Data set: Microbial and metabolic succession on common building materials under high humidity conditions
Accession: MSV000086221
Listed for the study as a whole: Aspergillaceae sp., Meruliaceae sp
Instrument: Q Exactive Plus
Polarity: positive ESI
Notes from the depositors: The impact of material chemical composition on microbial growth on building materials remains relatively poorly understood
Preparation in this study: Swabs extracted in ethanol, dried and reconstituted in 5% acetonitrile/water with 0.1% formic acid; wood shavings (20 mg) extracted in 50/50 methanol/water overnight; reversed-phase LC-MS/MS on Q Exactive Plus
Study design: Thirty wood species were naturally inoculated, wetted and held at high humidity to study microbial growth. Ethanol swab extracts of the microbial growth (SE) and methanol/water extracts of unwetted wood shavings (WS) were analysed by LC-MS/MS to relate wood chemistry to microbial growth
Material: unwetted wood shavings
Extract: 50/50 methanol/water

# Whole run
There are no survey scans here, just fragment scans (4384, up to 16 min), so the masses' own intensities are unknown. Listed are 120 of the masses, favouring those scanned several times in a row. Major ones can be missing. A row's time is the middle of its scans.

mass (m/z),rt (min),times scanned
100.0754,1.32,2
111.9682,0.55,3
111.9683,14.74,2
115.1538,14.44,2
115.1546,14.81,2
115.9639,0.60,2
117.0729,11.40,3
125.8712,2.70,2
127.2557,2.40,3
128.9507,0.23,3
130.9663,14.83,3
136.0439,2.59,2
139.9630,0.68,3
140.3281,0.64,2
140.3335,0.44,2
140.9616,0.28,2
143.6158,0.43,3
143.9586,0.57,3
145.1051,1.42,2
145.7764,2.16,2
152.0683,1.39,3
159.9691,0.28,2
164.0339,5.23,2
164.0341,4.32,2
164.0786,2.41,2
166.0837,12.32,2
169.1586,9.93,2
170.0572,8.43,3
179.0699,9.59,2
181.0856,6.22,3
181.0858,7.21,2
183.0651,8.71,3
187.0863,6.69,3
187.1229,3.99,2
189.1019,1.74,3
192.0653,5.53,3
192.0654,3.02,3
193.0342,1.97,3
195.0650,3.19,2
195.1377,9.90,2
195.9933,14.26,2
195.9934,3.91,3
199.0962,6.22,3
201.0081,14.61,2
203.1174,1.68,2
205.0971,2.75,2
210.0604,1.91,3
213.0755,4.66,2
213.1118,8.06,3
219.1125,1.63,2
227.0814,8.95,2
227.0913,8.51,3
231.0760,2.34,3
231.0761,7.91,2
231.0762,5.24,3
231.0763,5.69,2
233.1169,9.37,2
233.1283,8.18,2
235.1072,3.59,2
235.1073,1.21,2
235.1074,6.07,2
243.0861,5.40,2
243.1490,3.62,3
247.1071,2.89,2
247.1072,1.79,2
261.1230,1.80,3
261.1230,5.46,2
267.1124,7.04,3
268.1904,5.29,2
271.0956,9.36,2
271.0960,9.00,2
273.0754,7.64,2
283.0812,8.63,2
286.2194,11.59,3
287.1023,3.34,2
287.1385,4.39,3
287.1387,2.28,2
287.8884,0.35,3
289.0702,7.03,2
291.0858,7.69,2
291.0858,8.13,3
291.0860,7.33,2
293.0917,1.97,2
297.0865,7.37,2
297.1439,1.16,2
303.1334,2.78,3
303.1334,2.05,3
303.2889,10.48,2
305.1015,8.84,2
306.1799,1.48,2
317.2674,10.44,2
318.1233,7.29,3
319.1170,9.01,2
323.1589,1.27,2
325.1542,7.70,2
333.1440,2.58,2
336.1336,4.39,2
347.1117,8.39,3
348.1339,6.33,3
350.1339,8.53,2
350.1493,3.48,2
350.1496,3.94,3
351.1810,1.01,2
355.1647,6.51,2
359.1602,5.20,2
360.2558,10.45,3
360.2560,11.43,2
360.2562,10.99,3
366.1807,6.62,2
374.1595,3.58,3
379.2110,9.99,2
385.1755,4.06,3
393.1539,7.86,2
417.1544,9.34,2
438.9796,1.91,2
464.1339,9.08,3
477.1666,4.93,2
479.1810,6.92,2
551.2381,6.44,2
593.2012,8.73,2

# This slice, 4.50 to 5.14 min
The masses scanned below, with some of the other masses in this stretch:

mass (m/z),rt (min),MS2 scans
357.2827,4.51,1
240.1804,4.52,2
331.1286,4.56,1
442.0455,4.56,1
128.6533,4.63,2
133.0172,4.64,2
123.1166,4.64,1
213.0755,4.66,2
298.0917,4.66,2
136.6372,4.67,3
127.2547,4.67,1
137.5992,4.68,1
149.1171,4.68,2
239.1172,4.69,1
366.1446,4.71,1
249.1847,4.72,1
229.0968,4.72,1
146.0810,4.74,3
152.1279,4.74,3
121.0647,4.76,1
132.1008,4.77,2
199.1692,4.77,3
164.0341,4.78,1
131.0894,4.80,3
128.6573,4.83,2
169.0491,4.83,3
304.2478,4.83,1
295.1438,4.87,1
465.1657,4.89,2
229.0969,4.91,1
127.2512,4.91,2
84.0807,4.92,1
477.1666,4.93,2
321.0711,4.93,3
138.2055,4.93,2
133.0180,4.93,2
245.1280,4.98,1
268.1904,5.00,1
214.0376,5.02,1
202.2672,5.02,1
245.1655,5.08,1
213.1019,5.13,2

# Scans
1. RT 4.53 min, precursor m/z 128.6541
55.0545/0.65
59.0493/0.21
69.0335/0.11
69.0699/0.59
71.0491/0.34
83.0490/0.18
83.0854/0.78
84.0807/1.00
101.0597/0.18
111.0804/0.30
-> Not annotated.

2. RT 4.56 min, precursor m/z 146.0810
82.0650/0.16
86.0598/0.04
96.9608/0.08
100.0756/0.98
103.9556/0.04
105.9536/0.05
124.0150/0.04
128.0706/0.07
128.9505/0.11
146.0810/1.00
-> C6H12NO3+; most likely C6H11NO3 as [M+H]+. No structure assigned. Likely class: Carboxylic acids and derivatives.
Assigned peaks:
m/z 146.0810 precursor
m/z 128.0706 C6H10NO2+ (H2O lost)
m/z 100.0756 C5H10NO+ (CH2O2 lost)
m/z 86.0598 C4H8NO+ (C2H4O2 lost)
m/z 82.0650 C5H8N+ (CH2O2 + H2O lost)
Structure candidates for C6H11NO3 [M+H]+, most likely first:
CN1CC(O)CC1C(=O)O: 0.07
O=C(O)C1CCC(O)CN1: 0.06
none of these: 0.87

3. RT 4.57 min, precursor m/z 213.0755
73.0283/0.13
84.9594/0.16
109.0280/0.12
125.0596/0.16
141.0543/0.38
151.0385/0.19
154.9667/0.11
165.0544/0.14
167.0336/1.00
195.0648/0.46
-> C10H13O5+; most likely C10H12O5 as [M+H]+. No structure assigned. Likely class: Organooxygen compounds.
Assigned peaks:
m/z 195.0648 C10H11O4+ (H2O lost)
m/z 167.0336 C8H7O4+ (C2H6O lost)
m/z 165.0544 C9H9O3+ (CH4O2 lost)
m/z 151.0385 C8H7O3+ (C2H6O2 lost)
m/z 141.0543 C7H9O3+ (C3H4O2 lost)
m/z 125.0596 C7H9O2+ (C3H4O3 lost)
m/z 109.0280 C6H5O2+
m/z 73.0283 C3H5O2+

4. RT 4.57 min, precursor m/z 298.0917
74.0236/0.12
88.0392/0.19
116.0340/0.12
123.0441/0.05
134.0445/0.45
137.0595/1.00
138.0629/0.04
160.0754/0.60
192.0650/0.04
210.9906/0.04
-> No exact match. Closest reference: Phenylacetylaspartic acid, O=C(O)CC(NC(=O)Cc1ccccc1)C(=O)O ([M+H]+ 252.0866), shifted by +46.0055 (+CH2O2). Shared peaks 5, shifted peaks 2. That gives C13H15NO7 ([M+H]+). The scaffold is a hypothesis.
Assigned peaks:
m/z 192.0650 C10H10NO3+
m/z 137.0595 C8H9O2+
m/z 134.0445 C4H8NO4+
m/z 116.0340 C4H6NO3+
m/z 88.0392 C3H6NO2+
m/z 74.0236 C2H4NO2+

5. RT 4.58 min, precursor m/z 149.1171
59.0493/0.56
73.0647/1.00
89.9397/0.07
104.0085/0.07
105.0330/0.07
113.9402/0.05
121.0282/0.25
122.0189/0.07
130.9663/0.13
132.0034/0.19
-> C7H17O3+; most likely C7H16O3 as [M+H]+. No structure assigned. Likely class: Organooxygen compounds.
Assigned peaks:
m/z 73.0647 C4H9O+ (C3H8O2 lost)
m/z 59.0493 C3H7O+ (C4H10O2 lost)

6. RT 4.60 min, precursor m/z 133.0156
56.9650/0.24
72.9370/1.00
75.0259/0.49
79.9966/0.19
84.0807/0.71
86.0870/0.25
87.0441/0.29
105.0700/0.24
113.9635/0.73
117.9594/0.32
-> Unassigned.

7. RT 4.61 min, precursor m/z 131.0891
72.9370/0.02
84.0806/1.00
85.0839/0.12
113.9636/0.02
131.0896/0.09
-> C6H12NO2+; most likely C6H11NO2 as [M+H]+. No structure assigned. The selected precursor is its M+1 isotope peak.

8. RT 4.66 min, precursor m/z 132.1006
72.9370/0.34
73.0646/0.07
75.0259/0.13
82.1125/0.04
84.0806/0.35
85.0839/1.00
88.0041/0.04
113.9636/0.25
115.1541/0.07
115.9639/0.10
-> Low-mass fragments fit 84.0806 C5H10N+, 73.0646 C4H9O+. Often a marker: 84.0806 (lysine or pipecolate immonium); isomers are possible.

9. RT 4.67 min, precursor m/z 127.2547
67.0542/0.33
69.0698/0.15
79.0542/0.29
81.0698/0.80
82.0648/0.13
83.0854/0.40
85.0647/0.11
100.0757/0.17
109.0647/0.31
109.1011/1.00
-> Unassigned.

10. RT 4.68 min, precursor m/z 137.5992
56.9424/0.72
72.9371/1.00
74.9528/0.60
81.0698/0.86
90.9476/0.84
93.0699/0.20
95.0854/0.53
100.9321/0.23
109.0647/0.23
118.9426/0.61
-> Unknown.

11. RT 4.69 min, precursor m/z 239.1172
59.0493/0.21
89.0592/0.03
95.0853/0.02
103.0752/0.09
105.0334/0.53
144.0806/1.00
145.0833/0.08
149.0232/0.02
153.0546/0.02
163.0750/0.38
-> Best ion formula, uncertain: C15H15N2O+.
Assigned peaks:
m/z 144.0806 C10H10N+ (C5H5NO lost)
m/z 105.0334 C7H5O+
m/z 59.0493 C3H7O+

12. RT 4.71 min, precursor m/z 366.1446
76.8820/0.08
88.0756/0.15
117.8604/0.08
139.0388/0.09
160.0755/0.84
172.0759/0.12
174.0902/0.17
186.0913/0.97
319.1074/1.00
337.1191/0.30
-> Tentative formulas, best first: C20H20N3O4+ 0.82. Top candidate: [M+H]+ of C20H19N3O4. If C20H20N3O4+: peaks explained: 337.1191 C19H17N2O4+, 319.1074 C19H15N2O3+, 186.0913 C12H12NO+, 174.0902 C11H12NO+, 172.0759 C11H10NO+, 160.0755 C10H10NO+, 139.0388 C7H7O3+, 88.0756 C4H10NO+.

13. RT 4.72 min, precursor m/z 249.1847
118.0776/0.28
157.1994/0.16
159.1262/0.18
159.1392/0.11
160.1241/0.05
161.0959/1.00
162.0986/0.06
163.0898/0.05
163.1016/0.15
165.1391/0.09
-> C16H25O2+; most likely C16H24O2 as [M+H]+. No structure assigned.
Assigned peaks:
m/z 161.0959 C11H13O+ (C5H12O lost)
m/z 118.0776 C9H10+•

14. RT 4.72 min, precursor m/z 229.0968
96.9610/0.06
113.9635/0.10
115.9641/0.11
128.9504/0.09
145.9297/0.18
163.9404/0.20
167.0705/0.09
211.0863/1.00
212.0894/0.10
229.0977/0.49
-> C13H13N2O2+; most likely C13H12N2O2 as [M+H]+. No structure assigned.
Assigned peaks:
m/z 229.0977 precursor
m/z 211.0863 C13H11N2O+ (H2O lost)

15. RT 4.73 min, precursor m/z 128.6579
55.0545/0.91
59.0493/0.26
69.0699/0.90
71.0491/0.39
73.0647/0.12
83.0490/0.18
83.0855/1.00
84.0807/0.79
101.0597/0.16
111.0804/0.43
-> No confident match or formula.

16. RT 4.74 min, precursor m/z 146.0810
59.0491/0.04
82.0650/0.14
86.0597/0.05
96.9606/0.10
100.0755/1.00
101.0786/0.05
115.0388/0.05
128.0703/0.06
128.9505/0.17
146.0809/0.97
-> C6H12NO3+; most likely C6H11NO3 as [M+H]+. No structure assigned. Likely class: Carboxylic acids and derivatives.
Assigned peaks:
m/z 146.0809 precursor
m/z 128.0703 C6H10NO2+ (H2O lost)
m/z 115.0388 C5H7O3+ (CH5N lost)
m/z 100.0755 C5H10NO+ (CH2O2 lost)
m/z 86.0597 C4H8NO+ (C2H4O2 lost)
m/z 82.0650 C5H8N+ (CH2O2 + H2O lost)
m/z 59.0491 C3H7O+ (C3H5NO2 lost)
Structure candidates for C6H11NO3 [M+H]+, most likely first:
CN1CC(O)CC1C(=O)O: 0.07
O=C(O)C1CCC(O)CN1: 0.06
none of these: 0.87

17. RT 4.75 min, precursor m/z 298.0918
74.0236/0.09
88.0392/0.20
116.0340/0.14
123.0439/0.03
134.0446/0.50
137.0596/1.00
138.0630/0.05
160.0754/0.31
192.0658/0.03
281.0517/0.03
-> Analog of Phenylacetylaspartic acid (O=C(O)CC(NC(=O)Cc1ccccc1)C(=O)O); mass difference +46.0055, +CH2O2. 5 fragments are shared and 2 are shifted. Likely C13H15NO7, observed as [M+H]+. The scaffold is a hypothesis.
Assigned peaks:
m/z 192.0658 C10H10NO3+
m/z 137.0596 C8H9O2+
m/z 134.0446 C4H8NO4+
m/z 116.0340 C4H6NO3+
m/z 88.0392 C3H6NO2+
m/z 74.0236 C2H4NO2+

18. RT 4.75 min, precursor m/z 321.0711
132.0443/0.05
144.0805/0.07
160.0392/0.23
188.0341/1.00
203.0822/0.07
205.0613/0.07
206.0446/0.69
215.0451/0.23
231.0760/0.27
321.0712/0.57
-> C14H13N2O7+; most likely C14H12N2O7 as [M+H]+. No structure assigned. Likely class: Carboxylic acids and derivatives.
Assigned peaks:
m/z 321.0712 precursor
m/z 231.0760 C12H11N2O3+ (C2H2O4 lost)
m/z 215.0451 C11H7N2O3+
m/z 206.0446 C10H8NO4+
m/z 205.0613 C10H9N2O3+
m/z 203.0822 C11H11N2O2+
m/z 188.0341 C10H6NO3+
m/z 160.0392 C9H6NO2+
m/z 144.0805 C10H10N+
m/z 132.0443 C8H6NO+
Structure candidates for C14H12N2O7 [M+H]+, most likely first:
O=C(O)CC(NC(=O)c1cc(=O)[nH]c2c(O)cccc12)C(=O)O (in silico): 0.15
none of these: 0.85

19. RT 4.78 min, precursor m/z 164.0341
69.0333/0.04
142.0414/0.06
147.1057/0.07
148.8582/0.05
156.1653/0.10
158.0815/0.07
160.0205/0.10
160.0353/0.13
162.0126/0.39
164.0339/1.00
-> Low-mass fragments fit 69.0333 C4H5O+.

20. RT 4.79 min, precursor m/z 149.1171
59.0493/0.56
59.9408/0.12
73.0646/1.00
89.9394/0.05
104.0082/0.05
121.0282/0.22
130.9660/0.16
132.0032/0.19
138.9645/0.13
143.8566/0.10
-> C7H17O3+; most likely C7H16O3 as [M+H]+. No structure assigned. Likely class: Organooxygen compounds.
Assigned peaks:
m/z 73.0646 C4H9O+ (C3H8O2 lost)
m/z 59.0493 C3H7O+ (C4H10O2 lost)

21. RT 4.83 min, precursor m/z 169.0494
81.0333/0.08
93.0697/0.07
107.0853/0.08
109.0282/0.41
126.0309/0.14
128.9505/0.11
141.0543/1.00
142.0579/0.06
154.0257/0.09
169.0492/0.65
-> C8H9O4+; most likely C8H8O4 as [M+H]+. No structure assigned.
Assigned peaks:
m/z 169.0492 precursor
m/z 141.0543 C7H9O3+ (CO lost)
m/z 126.0309 C6H6O3+•
m/z 109.0282 C6H5O2+ (C2H4O2 lost)
m/z 81.0333 C5H5O+ (C3H4O3 lost)
Structure candidates for C8H8O4 [M+H]+, most likely first:
2,6-Dimethoxyquinone, COC1=CC(=O)C=C(OC)C1=O: 0.16
2,5-Dimethoxy-1,4-benzoquinone, COC1=CC(=O)C(OC)=CC1=O: 0.10
4,5-dimethoxycyclohexa-3,5-diene-1,2-dione, COC1=CC(=O)C(=O)C=C1OC: 0.04
3,5-dimethoxycyclohexa-3,5-diene-1,2-dione, COC1=CC(=O)C(=O)C(OC)=C1: 0.04
none of these: 0.66

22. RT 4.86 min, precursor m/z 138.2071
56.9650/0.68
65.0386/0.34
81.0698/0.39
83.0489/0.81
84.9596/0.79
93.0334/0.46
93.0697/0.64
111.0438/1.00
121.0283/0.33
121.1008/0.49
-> Not annotated.

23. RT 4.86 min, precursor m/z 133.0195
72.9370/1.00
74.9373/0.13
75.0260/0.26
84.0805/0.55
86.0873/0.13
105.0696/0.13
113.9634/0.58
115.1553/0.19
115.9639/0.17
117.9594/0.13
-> Not annotated.

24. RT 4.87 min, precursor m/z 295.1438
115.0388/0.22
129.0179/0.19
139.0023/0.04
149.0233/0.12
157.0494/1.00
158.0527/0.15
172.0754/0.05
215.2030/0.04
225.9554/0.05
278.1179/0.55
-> Losses from the precursor: NH3 to 278.1179. Tentative formulas, best first: C10H23N4O4S+ 0.64; C13H24N2NaO2S+ 0.13. Top candidate: [M+H]+ of C10H22N4O4S. If C10H23N4O4S+: fragment formulas: 278.1179 C10H20N3O4S+, 157.0494 C7H9O4+, 149.0233 C8H5O3+, 129.0179 C5H5O4+, 115.0388 C5H7O3+.

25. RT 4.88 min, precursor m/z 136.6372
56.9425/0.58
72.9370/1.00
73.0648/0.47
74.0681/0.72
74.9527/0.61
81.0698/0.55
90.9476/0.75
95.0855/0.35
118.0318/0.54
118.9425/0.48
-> Not annotated.

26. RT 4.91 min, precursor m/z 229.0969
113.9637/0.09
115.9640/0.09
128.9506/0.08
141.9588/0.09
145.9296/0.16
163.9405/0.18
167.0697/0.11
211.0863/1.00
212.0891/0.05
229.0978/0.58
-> C13H13N2O2+; most likely C13H12N2O2 as [M+H]+. No structure assigned.
Assigned peaks:
m/z 229.0978 precursor
m/z 211.0863 C13H11N2O+ (H2O lost)

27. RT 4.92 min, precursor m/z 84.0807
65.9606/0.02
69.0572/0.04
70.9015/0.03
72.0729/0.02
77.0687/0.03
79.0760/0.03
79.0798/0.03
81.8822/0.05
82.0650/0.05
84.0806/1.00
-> Ion formula C5H10N+; adduct and structure open. This scan alone may not settle the call.

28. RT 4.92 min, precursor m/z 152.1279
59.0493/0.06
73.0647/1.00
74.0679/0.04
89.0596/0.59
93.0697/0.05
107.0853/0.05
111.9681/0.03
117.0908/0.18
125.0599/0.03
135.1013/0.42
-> [M+NH4]+ of C6H14O3; best candidate, uncertain: 2-(2-Ethoxyethoxy)ethanol, CCOCCOCCO. Likely class: Organooxygen compounds.
Assigned peaks:
m/z 135.1013 C6H15O3+ (NH3 lost)
m/z 117.0908 C6H13O2+ (H2O + NH3 lost)
m/z 89.0596 C4H9O2+
m/z 73.0647 C4H9O+
m/z 59.0493 C3H7O+
Structure candidates for C6H14O3 [M+NH4]+, most likely first:
2-(2-Ethoxyethoxy)ethanol, CCOCCOCCO: 0.54
none of these: 0.46

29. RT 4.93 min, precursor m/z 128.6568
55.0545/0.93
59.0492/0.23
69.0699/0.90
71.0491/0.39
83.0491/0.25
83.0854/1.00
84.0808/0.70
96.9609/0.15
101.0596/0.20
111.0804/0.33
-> No annotation.

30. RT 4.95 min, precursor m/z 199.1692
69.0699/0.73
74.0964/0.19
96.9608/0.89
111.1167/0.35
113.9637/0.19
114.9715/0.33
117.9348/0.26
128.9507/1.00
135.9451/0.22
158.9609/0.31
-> C12H23O2+; most likely C12H22O2 as [M+H]+. No structure assigned.

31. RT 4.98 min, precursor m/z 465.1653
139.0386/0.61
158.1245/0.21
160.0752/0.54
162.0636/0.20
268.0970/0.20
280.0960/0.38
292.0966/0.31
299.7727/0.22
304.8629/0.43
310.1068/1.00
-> Best ion formula, uncertain: C25H25N2O7+.
Assigned peaks:
m/z 310.1068 C18H16NO4+
m/z 292.0966 C18H14NO3+
m/z 280.0960 C17H14NO3+
m/z 268.0970 C16H14NO3+
m/z 160.0752 C10H10NO+
m/z 139.0386 C7H7O3+

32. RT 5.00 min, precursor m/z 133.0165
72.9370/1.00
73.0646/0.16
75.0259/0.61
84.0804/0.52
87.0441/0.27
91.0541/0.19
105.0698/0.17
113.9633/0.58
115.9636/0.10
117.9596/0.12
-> No annotation.

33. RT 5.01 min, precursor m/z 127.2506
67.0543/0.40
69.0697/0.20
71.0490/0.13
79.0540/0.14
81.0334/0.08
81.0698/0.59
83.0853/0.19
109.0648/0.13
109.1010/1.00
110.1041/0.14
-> Not annotated.

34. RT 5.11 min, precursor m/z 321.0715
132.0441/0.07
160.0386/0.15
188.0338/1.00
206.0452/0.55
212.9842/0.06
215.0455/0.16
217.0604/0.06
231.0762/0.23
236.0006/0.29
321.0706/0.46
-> C14H13N2O7+; most likely C14H12N2O7 as [M+H]+. No structure assigned. Likely class: Carboxylic acids and derivatives.
Assigned peaks:
m/z 321.0706 precursor
m/z 231.0762 C12H11N2O3+ (C2H2O4 lost)
m/z 217.0604 C11H9N2O3+
m/z 215.0455 C11H7N2O3+
m/z 206.0452 C10H8NO4+
m/z 188.0338 C10H6NO3+
m/z 160.0386 C9H6NO2+
m/z 132.0441 C8H6NO+
Structure candidates for C14H12N2O7 [M+H]+, most likely first:
O=C(O)CC(NC(=O)c1cc(=O)[nH]c2c(O)cccc12)C(=O)O (in silico): 0.15
none of these: 0.85

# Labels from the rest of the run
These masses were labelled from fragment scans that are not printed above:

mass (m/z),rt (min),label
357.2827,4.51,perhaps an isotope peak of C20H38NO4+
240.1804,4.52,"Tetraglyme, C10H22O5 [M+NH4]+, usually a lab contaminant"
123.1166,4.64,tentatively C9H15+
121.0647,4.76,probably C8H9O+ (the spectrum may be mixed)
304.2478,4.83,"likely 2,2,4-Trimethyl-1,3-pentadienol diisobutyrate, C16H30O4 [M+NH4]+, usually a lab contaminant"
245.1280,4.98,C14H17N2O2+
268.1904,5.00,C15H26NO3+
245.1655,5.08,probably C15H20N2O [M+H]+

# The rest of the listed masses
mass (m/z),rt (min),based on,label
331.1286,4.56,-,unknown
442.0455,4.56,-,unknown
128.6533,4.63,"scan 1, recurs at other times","unknown (perhaps background, or a peak's tail)"
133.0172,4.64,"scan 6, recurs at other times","unknown (perhaps background, or a peak's tail)"
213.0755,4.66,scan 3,probably C10H12O5 [M+H]+
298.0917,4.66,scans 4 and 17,probably C13H15NO7 [M+H]+
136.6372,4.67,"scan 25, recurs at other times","unknown (perhaps background, or a peak's tail)"
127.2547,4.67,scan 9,unknown
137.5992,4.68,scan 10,unknown
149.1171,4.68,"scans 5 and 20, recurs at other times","probably C7H16O3 [M+H]+ (perhaps background, or a peak's tail)"
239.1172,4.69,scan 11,tentatively C15H15N2O+
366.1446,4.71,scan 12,unknown
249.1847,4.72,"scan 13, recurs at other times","probably C16H24O2 [M+H]+ (perhaps background, or a peak's tail)"
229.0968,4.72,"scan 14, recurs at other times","probably C13H12N2O2 [M+H]+ (perhaps background, or a peak's tail)"
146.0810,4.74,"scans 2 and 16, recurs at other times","probably C6H11NO3 [M+H]+ (perhaps background, or a peak's tail)"
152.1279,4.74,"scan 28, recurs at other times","tentatively 2-(2-Ethoxyethoxy)ethanol, C6H14O3 [M+NH4]+, usually a lab contaminant (perhaps background, or a peak's tail)"
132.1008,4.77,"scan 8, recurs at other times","unknown (perhaps background, or a peak's tail)"
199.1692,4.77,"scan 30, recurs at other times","probably C12H22O2 [M+H]+ (perhaps background, or a peak's tail)"
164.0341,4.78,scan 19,unknown
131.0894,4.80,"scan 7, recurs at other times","perhaps an isotope peak of C6H12NO2+ (perhaps background, or a peak's tail)"
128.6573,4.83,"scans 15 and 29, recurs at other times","unknown (perhaps background, or a peak's tail)"
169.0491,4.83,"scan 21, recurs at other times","probably C8H8O4 [M+H]+ (perhaps background, or a peak's tail)"
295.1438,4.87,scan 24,unknown
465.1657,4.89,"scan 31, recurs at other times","tentatively C25H25N2O7+ (perhaps background, or a peak's tail)"
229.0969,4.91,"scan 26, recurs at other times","probably C13H12N2O2 [M+H]+ (perhaps background, or a peak's tail)"
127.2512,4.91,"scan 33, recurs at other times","unknown (perhaps background, or a peak's tail)"
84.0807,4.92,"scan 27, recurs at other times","probably C5H10N+ (perhaps background, or a peak's tail)"
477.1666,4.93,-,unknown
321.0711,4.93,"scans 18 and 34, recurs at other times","probably C14H12N2O7 [M+H]+ (perhaps background, or a peak's tail)"
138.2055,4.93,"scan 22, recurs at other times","unknown (perhaps background, or a peak's tail)"
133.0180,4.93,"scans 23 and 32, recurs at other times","unknown (perhaps background, or a peak's tail)"
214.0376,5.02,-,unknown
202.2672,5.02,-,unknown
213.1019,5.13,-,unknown